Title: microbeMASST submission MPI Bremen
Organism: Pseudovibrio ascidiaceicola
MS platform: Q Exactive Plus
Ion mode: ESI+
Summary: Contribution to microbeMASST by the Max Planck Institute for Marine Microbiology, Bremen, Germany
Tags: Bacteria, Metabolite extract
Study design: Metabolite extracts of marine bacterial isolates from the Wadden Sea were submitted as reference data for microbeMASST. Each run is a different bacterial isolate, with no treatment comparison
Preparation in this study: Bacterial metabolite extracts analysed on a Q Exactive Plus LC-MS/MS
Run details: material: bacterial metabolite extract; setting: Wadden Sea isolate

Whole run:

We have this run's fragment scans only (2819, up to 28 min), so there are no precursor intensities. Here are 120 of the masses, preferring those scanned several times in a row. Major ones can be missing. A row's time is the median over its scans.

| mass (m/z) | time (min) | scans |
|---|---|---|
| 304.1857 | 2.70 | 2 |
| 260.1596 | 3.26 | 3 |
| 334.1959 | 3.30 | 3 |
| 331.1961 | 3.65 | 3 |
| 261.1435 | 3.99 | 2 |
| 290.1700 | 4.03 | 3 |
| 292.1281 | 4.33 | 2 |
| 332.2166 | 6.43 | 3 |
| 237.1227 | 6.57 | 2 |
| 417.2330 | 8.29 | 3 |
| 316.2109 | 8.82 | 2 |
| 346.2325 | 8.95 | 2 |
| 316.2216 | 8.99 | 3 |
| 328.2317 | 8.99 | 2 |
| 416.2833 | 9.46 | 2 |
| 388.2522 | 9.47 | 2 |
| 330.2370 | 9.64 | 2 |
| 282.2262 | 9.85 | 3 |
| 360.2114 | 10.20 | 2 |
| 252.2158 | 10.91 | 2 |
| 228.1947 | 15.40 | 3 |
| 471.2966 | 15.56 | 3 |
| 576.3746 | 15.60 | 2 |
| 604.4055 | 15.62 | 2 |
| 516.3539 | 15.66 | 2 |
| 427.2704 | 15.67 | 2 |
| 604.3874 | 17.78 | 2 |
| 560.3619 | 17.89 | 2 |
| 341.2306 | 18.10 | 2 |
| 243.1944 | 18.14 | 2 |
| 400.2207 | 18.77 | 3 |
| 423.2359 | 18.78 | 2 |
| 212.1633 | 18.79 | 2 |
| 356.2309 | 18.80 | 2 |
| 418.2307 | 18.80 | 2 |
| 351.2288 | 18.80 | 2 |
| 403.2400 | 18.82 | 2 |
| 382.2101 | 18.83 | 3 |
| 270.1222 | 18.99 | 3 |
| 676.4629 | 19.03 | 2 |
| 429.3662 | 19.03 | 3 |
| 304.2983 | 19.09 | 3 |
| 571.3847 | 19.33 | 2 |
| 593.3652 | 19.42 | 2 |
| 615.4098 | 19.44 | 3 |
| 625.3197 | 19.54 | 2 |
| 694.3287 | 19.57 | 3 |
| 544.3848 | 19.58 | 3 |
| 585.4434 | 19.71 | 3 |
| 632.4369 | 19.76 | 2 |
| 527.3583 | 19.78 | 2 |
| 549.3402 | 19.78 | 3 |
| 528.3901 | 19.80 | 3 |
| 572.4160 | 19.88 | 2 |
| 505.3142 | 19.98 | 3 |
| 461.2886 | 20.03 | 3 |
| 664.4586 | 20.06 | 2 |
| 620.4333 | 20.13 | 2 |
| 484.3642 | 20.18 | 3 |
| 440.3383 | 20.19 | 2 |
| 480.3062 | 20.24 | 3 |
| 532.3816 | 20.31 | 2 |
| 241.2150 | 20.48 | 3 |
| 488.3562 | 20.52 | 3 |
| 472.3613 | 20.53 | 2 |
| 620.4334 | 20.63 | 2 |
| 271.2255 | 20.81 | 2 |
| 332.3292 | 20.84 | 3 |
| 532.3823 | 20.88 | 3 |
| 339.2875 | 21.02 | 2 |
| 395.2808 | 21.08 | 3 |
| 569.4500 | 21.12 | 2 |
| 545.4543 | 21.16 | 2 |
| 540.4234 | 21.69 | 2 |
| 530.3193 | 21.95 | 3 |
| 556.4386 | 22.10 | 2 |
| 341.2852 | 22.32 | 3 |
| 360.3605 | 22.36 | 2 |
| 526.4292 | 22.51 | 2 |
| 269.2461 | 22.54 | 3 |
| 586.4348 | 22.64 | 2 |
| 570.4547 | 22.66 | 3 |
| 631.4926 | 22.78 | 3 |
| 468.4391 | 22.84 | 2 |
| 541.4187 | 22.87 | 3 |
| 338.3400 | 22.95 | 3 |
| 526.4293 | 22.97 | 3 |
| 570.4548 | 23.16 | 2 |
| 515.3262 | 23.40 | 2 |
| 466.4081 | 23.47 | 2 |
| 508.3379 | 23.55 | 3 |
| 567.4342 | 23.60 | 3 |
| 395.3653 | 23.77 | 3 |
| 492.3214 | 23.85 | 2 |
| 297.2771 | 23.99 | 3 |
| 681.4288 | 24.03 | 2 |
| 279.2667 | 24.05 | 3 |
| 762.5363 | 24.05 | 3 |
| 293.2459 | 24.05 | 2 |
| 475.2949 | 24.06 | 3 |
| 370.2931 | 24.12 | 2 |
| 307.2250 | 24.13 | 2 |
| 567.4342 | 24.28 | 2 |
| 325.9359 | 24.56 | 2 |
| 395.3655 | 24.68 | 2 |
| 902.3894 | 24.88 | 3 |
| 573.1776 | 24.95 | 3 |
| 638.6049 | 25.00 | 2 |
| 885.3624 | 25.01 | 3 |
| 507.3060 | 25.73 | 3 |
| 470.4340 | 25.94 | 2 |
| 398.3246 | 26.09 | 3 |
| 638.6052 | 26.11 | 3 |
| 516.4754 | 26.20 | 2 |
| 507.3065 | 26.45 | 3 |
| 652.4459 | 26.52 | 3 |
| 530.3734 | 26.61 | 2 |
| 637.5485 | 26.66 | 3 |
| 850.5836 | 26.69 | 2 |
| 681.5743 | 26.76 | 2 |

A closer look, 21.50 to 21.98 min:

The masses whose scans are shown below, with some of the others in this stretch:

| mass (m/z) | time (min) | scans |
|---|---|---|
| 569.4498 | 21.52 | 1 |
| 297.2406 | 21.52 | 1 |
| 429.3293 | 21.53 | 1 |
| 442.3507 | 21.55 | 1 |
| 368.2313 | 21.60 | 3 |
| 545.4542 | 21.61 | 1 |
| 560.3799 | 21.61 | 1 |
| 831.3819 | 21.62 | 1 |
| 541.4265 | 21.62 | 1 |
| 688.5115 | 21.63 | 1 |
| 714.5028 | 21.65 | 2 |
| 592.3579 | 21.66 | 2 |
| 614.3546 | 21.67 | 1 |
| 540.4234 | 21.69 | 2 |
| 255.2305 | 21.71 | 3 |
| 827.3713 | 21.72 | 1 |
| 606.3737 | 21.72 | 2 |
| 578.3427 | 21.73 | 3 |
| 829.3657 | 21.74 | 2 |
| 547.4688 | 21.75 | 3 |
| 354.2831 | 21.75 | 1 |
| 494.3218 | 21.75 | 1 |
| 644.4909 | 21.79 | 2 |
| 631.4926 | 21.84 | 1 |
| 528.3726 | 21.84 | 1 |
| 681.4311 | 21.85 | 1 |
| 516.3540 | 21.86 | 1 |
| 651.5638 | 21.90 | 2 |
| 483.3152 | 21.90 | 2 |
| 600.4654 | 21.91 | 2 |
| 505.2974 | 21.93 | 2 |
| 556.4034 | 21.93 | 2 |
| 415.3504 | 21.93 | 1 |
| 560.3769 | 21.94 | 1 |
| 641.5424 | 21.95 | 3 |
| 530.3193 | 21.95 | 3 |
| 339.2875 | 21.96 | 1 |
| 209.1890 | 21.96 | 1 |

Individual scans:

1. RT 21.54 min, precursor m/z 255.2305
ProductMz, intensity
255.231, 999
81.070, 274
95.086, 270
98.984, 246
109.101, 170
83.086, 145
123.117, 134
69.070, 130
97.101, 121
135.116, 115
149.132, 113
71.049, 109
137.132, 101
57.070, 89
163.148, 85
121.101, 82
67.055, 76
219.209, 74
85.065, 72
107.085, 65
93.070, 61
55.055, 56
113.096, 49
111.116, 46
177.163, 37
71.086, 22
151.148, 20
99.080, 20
The ion is C16H31O2+. Estimated probability 1.00.
Annotated peaks:
- m/z 55.055 C4H7+
- m/z 57.070 C4H9+
- m/z 67.055 C5H7+
- m/z 69.070 C5H9+
- m/z 71.049 C4H7O+
- m/z 71.086 C5H11+
- m/z 81.070 C6H9+
- m/z 83.086 C6H11+
- m/z 85.065 C5H9O+
- m/z 93.070 C7H9+
- m/z 95.086 C7H11+
- m/z 97.101 C7H13+
- m/z 99.080 C6H11O+
- m/z 107.085 C8H11+
- m/z 109.101 C8H13+
- m/z 111.116 C8H15+
- m/z 113.096 C7H13O+
- m/z 121.101 C9H13+
- m/z 123.117 C9H15+
- m/z 135.116 C10H15+
- m/z 137.132 C10H17+
- m/z 151.148 C11H19+
- m/z 177.163 C13H21+
- m/z 255.231 precursor

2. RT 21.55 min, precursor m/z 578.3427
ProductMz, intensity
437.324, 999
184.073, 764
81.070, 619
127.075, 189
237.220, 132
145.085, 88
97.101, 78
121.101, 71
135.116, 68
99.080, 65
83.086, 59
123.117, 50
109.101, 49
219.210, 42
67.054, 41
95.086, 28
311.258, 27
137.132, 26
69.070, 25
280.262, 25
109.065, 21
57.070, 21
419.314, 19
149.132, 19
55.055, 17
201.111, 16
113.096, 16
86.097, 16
The ion is C28H53NO9P+. Estimated probability 0.94. Class: Glycerophospholipids.
Annotated peaks:
- m/z 67.054 C5H7+
- m/z 81.070 C6H9+
- m/z 83.086 C6H11+
- m/z 97.101 C7H13+
- m/z 99.080 C6H11O+
- m/z 109.101 C8H13+
- m/z 121.101 C9H13+
- m/z 123.117 C9H15+
- m/z 127.075 C7H11O2+
- m/z 135.116 C10H15+
- m/z 145.085 C7H13O3+
- m/z 184.073 C5H15NO4P+
- m/z 219.210 C16H27+
- m/z 237.220 C16H29O+
- m/z 437.324 C26H45O5+

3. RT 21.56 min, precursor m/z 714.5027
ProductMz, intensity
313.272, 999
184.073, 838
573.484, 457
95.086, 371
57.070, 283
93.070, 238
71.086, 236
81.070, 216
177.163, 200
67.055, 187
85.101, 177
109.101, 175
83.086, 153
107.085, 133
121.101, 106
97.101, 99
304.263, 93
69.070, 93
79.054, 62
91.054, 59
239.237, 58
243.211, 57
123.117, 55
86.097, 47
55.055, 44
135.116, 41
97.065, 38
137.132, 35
The ion is C39H73NO8P+. Estimated probability 0.99. Class: Glycerophospholipids.
Annotated peaks:
- m/z 55.055 C4H7+
- m/z 57.070 C4H9+
- m/z 67.055 C5H7+
- m/z 69.070 C5H9+
- m/z 71.086 C5H11+
- m/z 79.054 C6H7+
- m/z 81.070 C6H9+
- m/z 83.086 C6H11+
- m/z 85.101 C6H13+
- m/z 86.097 C5H12N+
- m/z 91.054 C7H7+
- m/z 93.070 C7H9+
- m/z 95.086 C7H11+
- m/z 97.101 C7H13+
- m/z 107.085 C8H11+
- m/z 109.101 C8H13+
- m/z 121.101 C9H13+
- m/z 123.117 C9H15+
- m/z 135.116 C10H15+
- m/z 177.163 C13H21+
- m/z 184.073 C5H15NO4P+
- m/z 239.237 C16H31O+
- m/z 243.211 C18H27+
- m/z 304.263 C20H34NO+
- m/z 313.272 C19H37O3+

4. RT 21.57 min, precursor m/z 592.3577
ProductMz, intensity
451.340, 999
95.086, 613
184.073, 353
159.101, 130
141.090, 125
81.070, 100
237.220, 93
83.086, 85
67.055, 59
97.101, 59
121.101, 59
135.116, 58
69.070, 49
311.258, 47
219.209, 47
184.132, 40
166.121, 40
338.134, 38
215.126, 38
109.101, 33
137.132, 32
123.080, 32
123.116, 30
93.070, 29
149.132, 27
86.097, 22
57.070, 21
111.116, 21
The ion is C29H55NO9P+. Estimated probability 0.96. Class: Glycerophospholipids.
Annotated peaks:
- m/z 67.055 C5H7+
- m/z 69.070 C5H9+
- m/z 81.070 C6H9+
- m/z 83.086 C6H11+
- m/z 95.086 C7H11+
- m/z 97.101 C7H13+
- m/z 121.101 C9H13+
- m/z 135.116 C10H15+
- m/z 141.090 C8H13O2+
- m/z 159.101 C8H15O3+
- m/z 184.073 C5H15NO4P+
- m/z 219.209 C16H27+
- m/z 237.220 C16H29O+
- m/z 311.258 C19H35O3+
- m/z 451.340 C27H47O5+

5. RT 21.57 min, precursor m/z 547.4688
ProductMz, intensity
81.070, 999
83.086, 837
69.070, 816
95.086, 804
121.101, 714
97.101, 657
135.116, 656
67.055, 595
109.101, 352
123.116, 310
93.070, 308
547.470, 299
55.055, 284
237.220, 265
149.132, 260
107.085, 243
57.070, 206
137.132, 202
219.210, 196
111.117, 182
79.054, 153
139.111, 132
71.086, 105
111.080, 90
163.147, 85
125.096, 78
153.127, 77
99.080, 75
The ion is C35H63O4+. Estimated probability 0.99. Class: Glycerolipids.
Annotated peaks:
- m/z 55.055 C4H7+
- m/z 57.070 C4H9+
- m/z 67.055 C5H7+
- m/z 69.070 C5H9+
- m/z 71.086 C5H11+
- m/z 79.054 C6H7+
- m/z 81.070 C6H9+
- m/z 83.086 C6H11+
- m/z 93.070 C7H9+
- m/z 95.086 C7H11+
- m/z 97.101 C7H13+
- m/z 99.080 C6H11O+
- m/z 107.085 C8H11+
- m/z 109.101 C8H13+
- m/z 111.080 C7H11O+
- m/z 111.117 C8H15+
- m/z 121.101 C9H13+
- m/z 123.116 C9H15+
- m/z 125.096 C8H13O+
- m/z 135.116 C10H15+
- m/z 137.132 C10H17+
- m/z 139.111 C9H15O+
- m/z 149.132 C11H17+
- m/z 153.127 C10H17O+
- m/z 163.147 C12H19+
- m/z 219.210 C16H27+
- m/z 237.220 C16H29O+
- m/z 547.470 precursor

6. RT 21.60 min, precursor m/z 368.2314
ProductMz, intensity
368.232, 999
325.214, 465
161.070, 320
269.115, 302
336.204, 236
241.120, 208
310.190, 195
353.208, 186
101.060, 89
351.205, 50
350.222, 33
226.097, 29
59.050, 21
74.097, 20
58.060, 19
C22H30N3O2+; most likely C22H29N3O2 as [M+H]+. No structure assigned. Estimated probability 0.93.
Annotated peaks:
- m/z 59.050 C3H7O+
- m/z 74.097 C4H12N+
- m/z 101.060 C5H9O2+
- m/z 161.070 C9H9N2O+
- m/z 226.097 C13H12N3O+
- m/z 241.120 C14H15N3O+•
- m/z 269.115 C15H15N3O2+•
- m/z 310.190 C19H24N3O+ (loss of C3H6O)
- m/z 325.214 C20H27N3O+•
- m/z 350.222 C22H28N3O+ (loss of H2O)
- m/z 351.205 C22H27N2O2+ (loss of NH3)
- m/z 353.208 C21H27N3O2+•
- m/z 368.232 precursor
Chance of each structure for C22H29N3O2 [M+H]+:
- CCCCCCCc1c(C)[nH]c(C=C2N=C(c3ccc[nH]3)C=C2O)c1OC (in silico) 0.14
- CCCCCCCc1c(C)[nH]c(C=C2N=C(c3ccc[nH]3)C=C2OC)c1O (in silico) 0.03
- something else 0.83

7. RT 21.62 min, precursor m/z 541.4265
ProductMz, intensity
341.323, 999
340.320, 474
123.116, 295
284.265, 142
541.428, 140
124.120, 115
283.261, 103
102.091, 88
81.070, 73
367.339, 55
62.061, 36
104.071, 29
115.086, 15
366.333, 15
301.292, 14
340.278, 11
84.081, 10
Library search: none. Formula: undetermined. By mass alone: 123.116 C9H15+, 102.091 C5H12NO+, 81.070 C6H9+.

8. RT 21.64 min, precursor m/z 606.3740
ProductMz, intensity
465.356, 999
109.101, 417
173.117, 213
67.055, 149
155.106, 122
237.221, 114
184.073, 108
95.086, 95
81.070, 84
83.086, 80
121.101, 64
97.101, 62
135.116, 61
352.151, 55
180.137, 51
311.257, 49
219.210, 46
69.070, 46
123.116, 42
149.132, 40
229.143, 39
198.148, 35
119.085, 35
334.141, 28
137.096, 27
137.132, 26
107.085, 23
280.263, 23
The ion is C30H57NO9P+. Estimated probability 0.97. Class: Glycerophospholipids.
Annotated peaks:
- m/z 67.055 C5H7+
- m/z 69.070 C5H9+
- m/z 81.070 C6H9+
- m/z 83.086 C6H11+
- m/z 95.086 C7H11+
- m/z 97.101 C7H13+
- m/z 109.101 C8H13+
- m/z 121.101 C9H13+
- m/z 123.116 C9H15+
- m/z 135.116 C10H15+
- m/z 155.106 C9H15O2+
- m/z 173.117 C9H17O3+
- m/z 180.137 C11H18NO+
- m/z 184.073 C5H15NO4P+
- m/z 219.210 C16H27+
- m/z 237.221 C16H29O+
- m/z 311.257 C19H35O3+
- m/z 352.151 C14H27NO7P+
- m/z 465.356 C28H49O5+

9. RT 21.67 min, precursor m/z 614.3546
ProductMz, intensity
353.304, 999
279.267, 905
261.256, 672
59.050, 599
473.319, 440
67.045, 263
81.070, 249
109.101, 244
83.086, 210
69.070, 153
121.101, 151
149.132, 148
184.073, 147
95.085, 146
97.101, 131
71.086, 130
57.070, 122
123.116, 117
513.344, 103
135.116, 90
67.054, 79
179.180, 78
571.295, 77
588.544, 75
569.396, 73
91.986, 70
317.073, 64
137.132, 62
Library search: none. Formula: undetermined. By mass alone: 149.132 C11H17+, 137.132 C10H17+, 135.116 C10H15+, 123.116 C9H15+, 121.101 C9H13+, 109.101 C8H13+, 97.101 C7H13+, 95.085 C7H11+, 83.086 C6H11+, 81.070 C6H9+, 71.086 C5H11+, 69.070 C5H9+, 67.054 C5H7+, 59.050 C3H7O+, 57.070 C4H9+.

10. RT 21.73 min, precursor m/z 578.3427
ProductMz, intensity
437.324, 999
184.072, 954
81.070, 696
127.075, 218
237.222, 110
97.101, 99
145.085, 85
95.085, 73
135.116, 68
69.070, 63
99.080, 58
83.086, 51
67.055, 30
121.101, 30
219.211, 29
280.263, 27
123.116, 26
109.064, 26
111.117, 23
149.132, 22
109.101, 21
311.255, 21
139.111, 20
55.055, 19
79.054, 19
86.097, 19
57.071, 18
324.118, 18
The ion is C28H53NO9P+. Estimated probability 0.94. Class: Glycerophospholipids.
Annotated peaks:
- m/z 69.070 C5H9+
- m/z 81.070 C6H9+
- m/z 83.086 C6H11+
- m/z 95.085 C7H11+
- m/z 97.101 C7H13+
- m/z 99.080 C6H11O+
- m/z 127.075 C7H11O2+
- m/z 135.116 C10H15+
- m/z 145.085 C7H13O3+
- m/z 184.072 C5H15NO4P+
- m/z 237.222 C16H29O+
- m/z 437.324 C26H45O5+

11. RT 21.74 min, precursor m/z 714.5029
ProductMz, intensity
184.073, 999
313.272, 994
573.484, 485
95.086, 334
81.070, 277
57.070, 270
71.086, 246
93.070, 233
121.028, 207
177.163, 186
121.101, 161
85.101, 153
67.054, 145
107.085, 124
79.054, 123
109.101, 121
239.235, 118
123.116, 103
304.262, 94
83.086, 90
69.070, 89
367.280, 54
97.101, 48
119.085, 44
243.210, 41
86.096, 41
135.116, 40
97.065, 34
The ion is C39H73NO8P+. Estimated probability 0.99. Class: Glycerophospholipids.
Annotated peaks:
- m/z 57.070 C4H9+
- m/z 67.054 C5H7+
- m/z 69.070 C5H9+
- m/z 71.086 C5H11+
- m/z 79.054 C6H7+
- m/z 81.070 C6H9+
- m/z 83.086 C6H11+
- m/z 85.101 C6H13+
- m/z 86.096 C5H12N+
- m/z 93.070 C7H9+
- m/z 95.086 C7H11+
- m/z 97.101 C7H13+
- m/z 107.085 C8H11+
- m/z 109.101 C8H13+
- m/z 119.085 C9H11+
- m/z 121.028 C7H5O2+
- m/z 121.101 C9H13+
- m/z 123.116 C9H15+
- m/z 135.116 C10H15+
- m/z 177.163 C13H21+
- m/z 184.073 C5H15NO4P+
- m/z 243.210 C18H27+
- m/z 304.262 C20H34NO+
- m/z 313.272 C19H37O3+
- m/z 573.484 C37H65O4+

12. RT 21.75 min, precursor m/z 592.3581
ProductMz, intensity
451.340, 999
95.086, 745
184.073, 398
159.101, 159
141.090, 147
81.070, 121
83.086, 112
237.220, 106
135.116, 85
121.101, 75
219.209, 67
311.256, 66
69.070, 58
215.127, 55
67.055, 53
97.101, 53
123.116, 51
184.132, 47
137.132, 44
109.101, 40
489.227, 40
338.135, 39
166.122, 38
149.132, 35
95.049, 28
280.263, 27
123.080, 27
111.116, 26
The ion is C29H55NO9P+. Estimated probability 0.96. Class: Glycerophospholipids.
Annotated peaks:
- m/z 67.055 C5H7+
- m/z 69.070 C5H9+
- m/z 81.070 C6H9+
- m/z 83.086 C6H11+
- m/z 95.086 C7H11+
- m/z 97.101 C7H13+
- m/z 109.101 C8H13+
- m/z 121.101 C9H13+
- m/z 123.116 C9H15+
- m/z 135.116 C10H15+
- m/z 137.132 C10H17+
- m/z 141.090 C8H13O2+
- m/z 159.101 C8H15O3+
- m/z 184.073 C5H15NO4P+
- m/z 184.132 C10H18NO2+
- m/z 215.127 C11H19O4+
- m/z 219.209 C16H27+
- m/z 311.256 C19H35O3+
- m/z 451.340 C27H47O5+

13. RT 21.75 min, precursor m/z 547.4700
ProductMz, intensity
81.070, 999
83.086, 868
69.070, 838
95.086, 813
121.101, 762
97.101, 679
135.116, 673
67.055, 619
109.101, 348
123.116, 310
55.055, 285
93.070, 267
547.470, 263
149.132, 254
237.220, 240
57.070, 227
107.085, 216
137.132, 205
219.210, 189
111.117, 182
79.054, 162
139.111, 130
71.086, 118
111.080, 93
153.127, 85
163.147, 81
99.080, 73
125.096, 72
The ion is C35H63O4+. Estimated probability 0.99. Class: Glycerolipids.
Annotated peaks:
- m/z 55.055 C4H7+
- m/z 57.070 C4H9+
- m/z 67.055 C5H7+
- m/z 69.070 C5H9+
- m/z 71.086 C5H11+
- m/z 79.054 C6H7+
- m/z 81.070 C6H9+
- m/z 83.086 C6H11+
- m/z 93.070 C7H9+
- m/z 95.086 C7H11+
- m/z 97.101 C7H13+
- m/z 99.080 C6H11O+
- m/z 107.085 C8H11+
- m/z 109.101 C8H13+
- m/z 111.080 C7H11O+
- m/z 111.117 C8H15+
- m/z 121.101 C9H13+
- m/z 123.116 C9H15+
- m/z 125.096 C8H13O+
- m/z 135.116 C10H15+
- m/z 137.132 C10H17+
- m/z 139.111 C9H15O+
- m/z 149.132 C11H17+
- m/z 153.127 C10H17O+
- m/z 163.147 C12H19+
- m/z 219.210 C16H27+
- m/z 237.220 C16H29O+
- m/z 547.470 precursor

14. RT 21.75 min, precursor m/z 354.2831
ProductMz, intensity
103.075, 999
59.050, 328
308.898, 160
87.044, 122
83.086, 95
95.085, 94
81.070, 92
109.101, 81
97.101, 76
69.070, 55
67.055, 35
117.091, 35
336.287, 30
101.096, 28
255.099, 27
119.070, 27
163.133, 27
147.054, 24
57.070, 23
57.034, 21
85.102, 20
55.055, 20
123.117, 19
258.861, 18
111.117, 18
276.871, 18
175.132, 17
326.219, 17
C17H40NO6+; most likely C17H36O6 as [M+NH4]+. No structure assigned. Estimated probability 0.90. Class: Organooxygen compounds.
Annotated peaks:
- m/z 59.050 C3H7O+
- m/z 69.070 C5H9+
- m/z 81.070 C6H9+
- m/z 83.086 C6H11+
- m/z 87.044 C4H7O2+
- m/z 95.085 C7H11+
- m/z 97.101 C7H13+
- m/z 103.075 C5H11O2+
- m/z 109.101 C8H13+
Chance of each structure for C17H36O6 [M+NH4]+:
- CCCCOCCOCCOCOCCOCCOCCCC 0.32
- something else 0.68

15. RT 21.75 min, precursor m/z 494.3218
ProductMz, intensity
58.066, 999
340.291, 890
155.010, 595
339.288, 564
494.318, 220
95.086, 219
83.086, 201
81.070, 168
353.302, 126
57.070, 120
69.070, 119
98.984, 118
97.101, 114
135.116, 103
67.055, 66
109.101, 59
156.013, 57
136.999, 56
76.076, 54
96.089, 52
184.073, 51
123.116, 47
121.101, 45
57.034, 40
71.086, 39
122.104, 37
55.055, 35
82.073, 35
The ion is C24H49NO7P+. Estimated probability 0.96. Class: Glycerophospholipids.
Annotated peaks:
- m/z 57.070 C4H9+
- m/z 58.066 C3H8N+
- m/z 67.055 C5H7+
- m/z 69.070 C5H9+
- m/z 76.076 C3H10NO+
- m/z 81.070 C6H9+
- m/z 83.086 C6H11+
- m/z 95.086 C7H11+
- m/z 97.101 C7H13+
- m/z 98.984 H4O4P+
- m/z 109.101 C8H13+
- m/z 121.101 C9H13+
- m/z 123.116 C9H15+
- m/z 135.116 C10H15+
- m/z 136.999 C3H6O4P+
- m/z 155.010 C3H8O5P+
- m/z 184.073 C5H15NO4P+
- m/z 339.288 C21H39O3+
- m/z 494.318 precursor

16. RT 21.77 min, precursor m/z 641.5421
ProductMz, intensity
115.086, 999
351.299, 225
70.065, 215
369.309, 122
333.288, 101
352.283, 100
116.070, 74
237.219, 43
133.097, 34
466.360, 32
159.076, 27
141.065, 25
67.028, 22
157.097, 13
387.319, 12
C37H73N2O6+; most likely C37H72N2O6 as [M+H]+. No structure assigned. Estimated probability 0.95. Class: Carboxylic acids and derivatives.
Annotated peaks:
- m/z 70.065 C4H8N+
- m/z 115.086 C5H11N2O+
- m/z 116.070 C5H10NO2+
- m/z 351.299 C21H39N2O2+
- m/z 352.283 C21H38NO3+
- m/z 369.309 C21H41N2O3+
Chance of each structure for C37H72N2O6 [M+H]+:
- CCCCCCCCCCCCCC(O)CC(=O)OC(CCCCCCCCCCCCC)CC(=O)NC(CCCN)C(=O)O (in silico) 0.12
- CC(C)CCCCCCCCCCC(O)CC(=O)OC(CCCCCCCCCCC(C)C)CC(=O)NC(CCCN)C(=O)O (in silico) 0.05
- something else 0.83

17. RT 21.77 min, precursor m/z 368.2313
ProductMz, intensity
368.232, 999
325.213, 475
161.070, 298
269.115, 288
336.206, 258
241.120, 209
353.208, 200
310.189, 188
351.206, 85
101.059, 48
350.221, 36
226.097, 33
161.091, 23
C22H30N3O2+; most likely C22H29N3O2 as [M+H]+. No structure assigned. Estimated probability 0.93.
Annotated peaks:
- m/z 101.059 C5H9O2+
- m/z 161.070 C9H9N2O+
- m/z 226.097 C13H12N3O+
- m/z 241.120 C14H15N3O+•
- m/z 269.115 C15H15N3O2+•
- m/z 325.213 C20H27N3O+•
- m/z 336.206 C21H26N3O+ (loss of CH4O)
- m/z 350.221 C22H28N3O+ (loss of H2O)
- m/z 351.206 C22H27N2O2+ (loss of NH3)
- m/z 353.208 C21H27N3O2+•
- m/z 368.232 precursor
Chance of each structure for C22H29N3O2 [M+H]+:
- CCCCCCCc1c(C)[nH]c(C=C2N=C(c3ccc[nH]3)C=C2O)c1OC (in silico) 0.14
- CCCCCCCc1c(C)[nH]c(C=C2N=C(c3ccc[nH]3)C=C2OC)c1O (in silico) 0.03
- something else 0.83

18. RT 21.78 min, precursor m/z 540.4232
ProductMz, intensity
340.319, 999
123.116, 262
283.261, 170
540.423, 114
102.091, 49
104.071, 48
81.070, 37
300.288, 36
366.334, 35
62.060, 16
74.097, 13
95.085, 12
C31H58NO6+; most likely C31H57NO6 as [M+H]+. No structure assigned. Estimated probability 0.92. Class: Fatty Acyls.
Annotated peaks:
- m/z 102.091 C5H12NO+
- m/z 104.071 C4H10NO2+
- m/z 123.116 C9H15+
- m/z 340.319 C21H42NO2+
- m/z 540.423 precursor
Chance of each structure for C31H57NO6 [M+H]+:
- CCCCCCCCCCCCCCCC(=O)OCCN1C(C)(C)CC(OC(=O)CCC(=O)O)CC1(C)C (in silico) 0.22
- something else 0.78

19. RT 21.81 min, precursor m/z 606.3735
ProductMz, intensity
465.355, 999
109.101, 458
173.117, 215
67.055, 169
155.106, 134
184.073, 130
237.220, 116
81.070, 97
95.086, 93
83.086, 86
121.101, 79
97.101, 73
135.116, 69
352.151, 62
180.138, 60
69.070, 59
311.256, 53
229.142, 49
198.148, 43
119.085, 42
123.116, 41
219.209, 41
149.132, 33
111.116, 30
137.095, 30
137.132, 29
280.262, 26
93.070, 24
The ion is C30H57NO9P+. Estimated probability 0.97. Class: Glycerophospholipids.
Annotated peaks:
- m/z 67.055 C5H7+
- m/z 69.070 C5H9+
- m/z 81.070 C6H9+
- m/z 83.086 C6H11+
- m/z 95.086 C7H11+
- m/z 97.101 C7H13+
- m/z 109.101 C8H13+
- m/z 119.085 C9H11+
- m/z 121.101 C9H13+
- m/z 123.116 C9H15+
- m/z 135.116 C10H15+
- m/z 155.106 C9H15O2+
- m/z 173.117 C9H17O3+
- m/z 180.138 C11H18NO+
- m/z 184.073 C5H15NO4P+
- m/z 198.148 C11H20NO2+
- m/z 229.142 C12H21O4+
- m/z 237.220 C16H29O+
- m/z 311.256 C19H35O3+
- m/z 352.151 C14H27NO7P+
- m/z 465.355 C28H49O5+

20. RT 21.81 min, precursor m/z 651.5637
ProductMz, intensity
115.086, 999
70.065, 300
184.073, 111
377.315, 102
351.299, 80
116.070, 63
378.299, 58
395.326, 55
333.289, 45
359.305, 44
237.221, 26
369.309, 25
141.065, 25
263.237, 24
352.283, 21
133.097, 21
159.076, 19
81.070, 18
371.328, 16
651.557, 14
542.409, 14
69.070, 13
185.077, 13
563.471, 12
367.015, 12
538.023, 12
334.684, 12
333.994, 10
C39H75N2O5+; most likely C39H74N2O5 as [M+H]+. No structure assigned. Estimated probability 0.90. Class: Carboxylic acids and derivatives.
Annotated peaks:
- m/z 70.065 C4H8N+
- m/z 115.086 C5H11N2O+
- m/z 116.070 C5H10NO2+
- m/z 333.289 C21H37N2O+
- m/z 351.299 C21H39N2O2+
- m/z 377.315 C23H41N2O2+
- m/z 378.299 C23H40NO3+
- m/z 395.326 C23H43N2O3+
Chance of each structure for C39H74N2O5 [M+H]+:
- CCCCCCC=CCCCCCCCC(CC(=O)NC(CCCN)C(=O)O)OC(=O)CCCCCCCCCCCCCCC (in silico) 0.13
- CCCCCCCCC=CC(CCCCCCC(=O)NC(CCCN)C(=O)O)OC(=O)CCCCCCCCCCCCCCC 0.06
- something else 0.81

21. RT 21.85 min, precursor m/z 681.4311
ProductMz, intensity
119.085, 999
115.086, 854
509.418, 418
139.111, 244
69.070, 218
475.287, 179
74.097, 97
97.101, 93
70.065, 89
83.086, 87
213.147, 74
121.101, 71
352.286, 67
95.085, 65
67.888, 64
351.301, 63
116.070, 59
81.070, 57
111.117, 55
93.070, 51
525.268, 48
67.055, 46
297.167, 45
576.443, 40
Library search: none. Formula: undetermined. By mass alone: 139.111 C9H15O+, 121.101 C9H13+, 119.085 C9H11+, 116.070 C5H10NO2+, 115.086 C5H11N2O+, 111.117 C8H15+, 97.101 C7H13+, 95.085 C7H11+, 93.070 C7H9+, 83.086 C6H11+, 81.070 C6H9+, 74.097 C4H12N+, 70.065 C4H8N+, 69.070 C5H9+.

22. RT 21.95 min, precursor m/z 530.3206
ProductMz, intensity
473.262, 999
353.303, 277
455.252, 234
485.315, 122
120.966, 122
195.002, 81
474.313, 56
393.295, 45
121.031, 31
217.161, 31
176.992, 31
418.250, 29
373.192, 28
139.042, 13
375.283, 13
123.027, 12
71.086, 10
C25H50NNaO7P+; most likely C25H50NO7P as [M+Na]+. No structure assigned. Estimated probability 0.81. Class: Glycerophospholipids.
Annotated peaks:
- m/z 195.002 C3H9NaO6P+
- m/z 455.252 C22H41NaO6P+ (loss of C3H9NO)
- m/z 473.262 C22H43NaO7P+ (loss of C3H7N)
Chance of each structure for C25H50NO7P [M+Na]+:
- CCCCCCCCCC=CCCCCCCCC(=O)OCC(O)COP(=O)(O)OCCNC (in silico) 0.15
- CCCCCCC1CC1CCCCCCCCCC(=O)OCC(O)COP(=O)(O)OCCNC (in silico) 0.04
- something else 0.81

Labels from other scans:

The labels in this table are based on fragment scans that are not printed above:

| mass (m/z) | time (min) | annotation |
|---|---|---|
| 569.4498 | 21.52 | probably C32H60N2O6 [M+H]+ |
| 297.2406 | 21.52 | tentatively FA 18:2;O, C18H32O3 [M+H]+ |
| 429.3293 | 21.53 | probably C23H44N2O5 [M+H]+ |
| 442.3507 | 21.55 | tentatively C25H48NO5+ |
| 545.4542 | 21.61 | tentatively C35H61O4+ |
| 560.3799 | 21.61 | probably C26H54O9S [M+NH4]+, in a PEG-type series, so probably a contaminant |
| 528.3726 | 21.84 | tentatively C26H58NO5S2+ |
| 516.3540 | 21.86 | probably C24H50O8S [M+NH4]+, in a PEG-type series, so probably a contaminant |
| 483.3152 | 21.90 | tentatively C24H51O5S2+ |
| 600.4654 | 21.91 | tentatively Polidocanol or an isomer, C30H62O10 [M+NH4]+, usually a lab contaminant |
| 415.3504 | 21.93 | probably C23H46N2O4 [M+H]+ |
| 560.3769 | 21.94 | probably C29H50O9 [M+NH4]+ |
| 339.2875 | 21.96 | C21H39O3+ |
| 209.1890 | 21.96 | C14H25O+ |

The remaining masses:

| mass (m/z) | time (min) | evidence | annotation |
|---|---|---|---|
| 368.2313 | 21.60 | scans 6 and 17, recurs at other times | probably C22H29N3O2 [M+H]+ (perhaps background, or a peak's tail) |
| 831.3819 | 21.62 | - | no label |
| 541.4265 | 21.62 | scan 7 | no label |
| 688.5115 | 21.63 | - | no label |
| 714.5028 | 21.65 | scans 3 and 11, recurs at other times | C39H73NO8P+ (perhaps background, or a peak's tail) |
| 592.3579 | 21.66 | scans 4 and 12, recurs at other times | C29H55NO9P+ (perhaps background, or a peak's tail) |
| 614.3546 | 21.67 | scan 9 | no label |
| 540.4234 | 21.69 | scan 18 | probably C31H57NO6 [M+H]+ |
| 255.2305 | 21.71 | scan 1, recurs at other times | C16H31O2+ (perhaps background, or a peak's tail) |
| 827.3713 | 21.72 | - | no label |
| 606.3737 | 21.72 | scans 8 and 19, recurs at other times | C30H57NO9P+ (perhaps background, or a peak's tail) |
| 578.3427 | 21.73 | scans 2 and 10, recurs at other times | C28H53NO9P+ (perhaps background, or a peak's tail) |
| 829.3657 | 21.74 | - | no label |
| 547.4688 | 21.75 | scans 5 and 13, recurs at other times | C35H63O4+ (perhaps background, or a peak's tail) |
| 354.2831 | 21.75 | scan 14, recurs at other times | probably C17H36O6 [M+NH4]+ (perhaps background, or a peak's tail) |
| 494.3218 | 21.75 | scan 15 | C24H49NO7P+ |
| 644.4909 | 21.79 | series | probably a PEG-type polymer or detergent, one of a series 44.026 Da apart in neutral mass |
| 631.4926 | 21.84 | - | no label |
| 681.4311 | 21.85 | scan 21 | no label |
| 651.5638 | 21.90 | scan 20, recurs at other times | probably C39H74N2O5 [M+H]+ (perhaps background, or a peak's tail) |
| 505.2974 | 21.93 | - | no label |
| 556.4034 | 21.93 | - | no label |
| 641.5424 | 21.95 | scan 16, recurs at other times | probably C37H72N2O6 [M+H]+ (perhaps background, or a peak's tail) |
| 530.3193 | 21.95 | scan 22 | probably C25H50NO7P [M+Na]+ |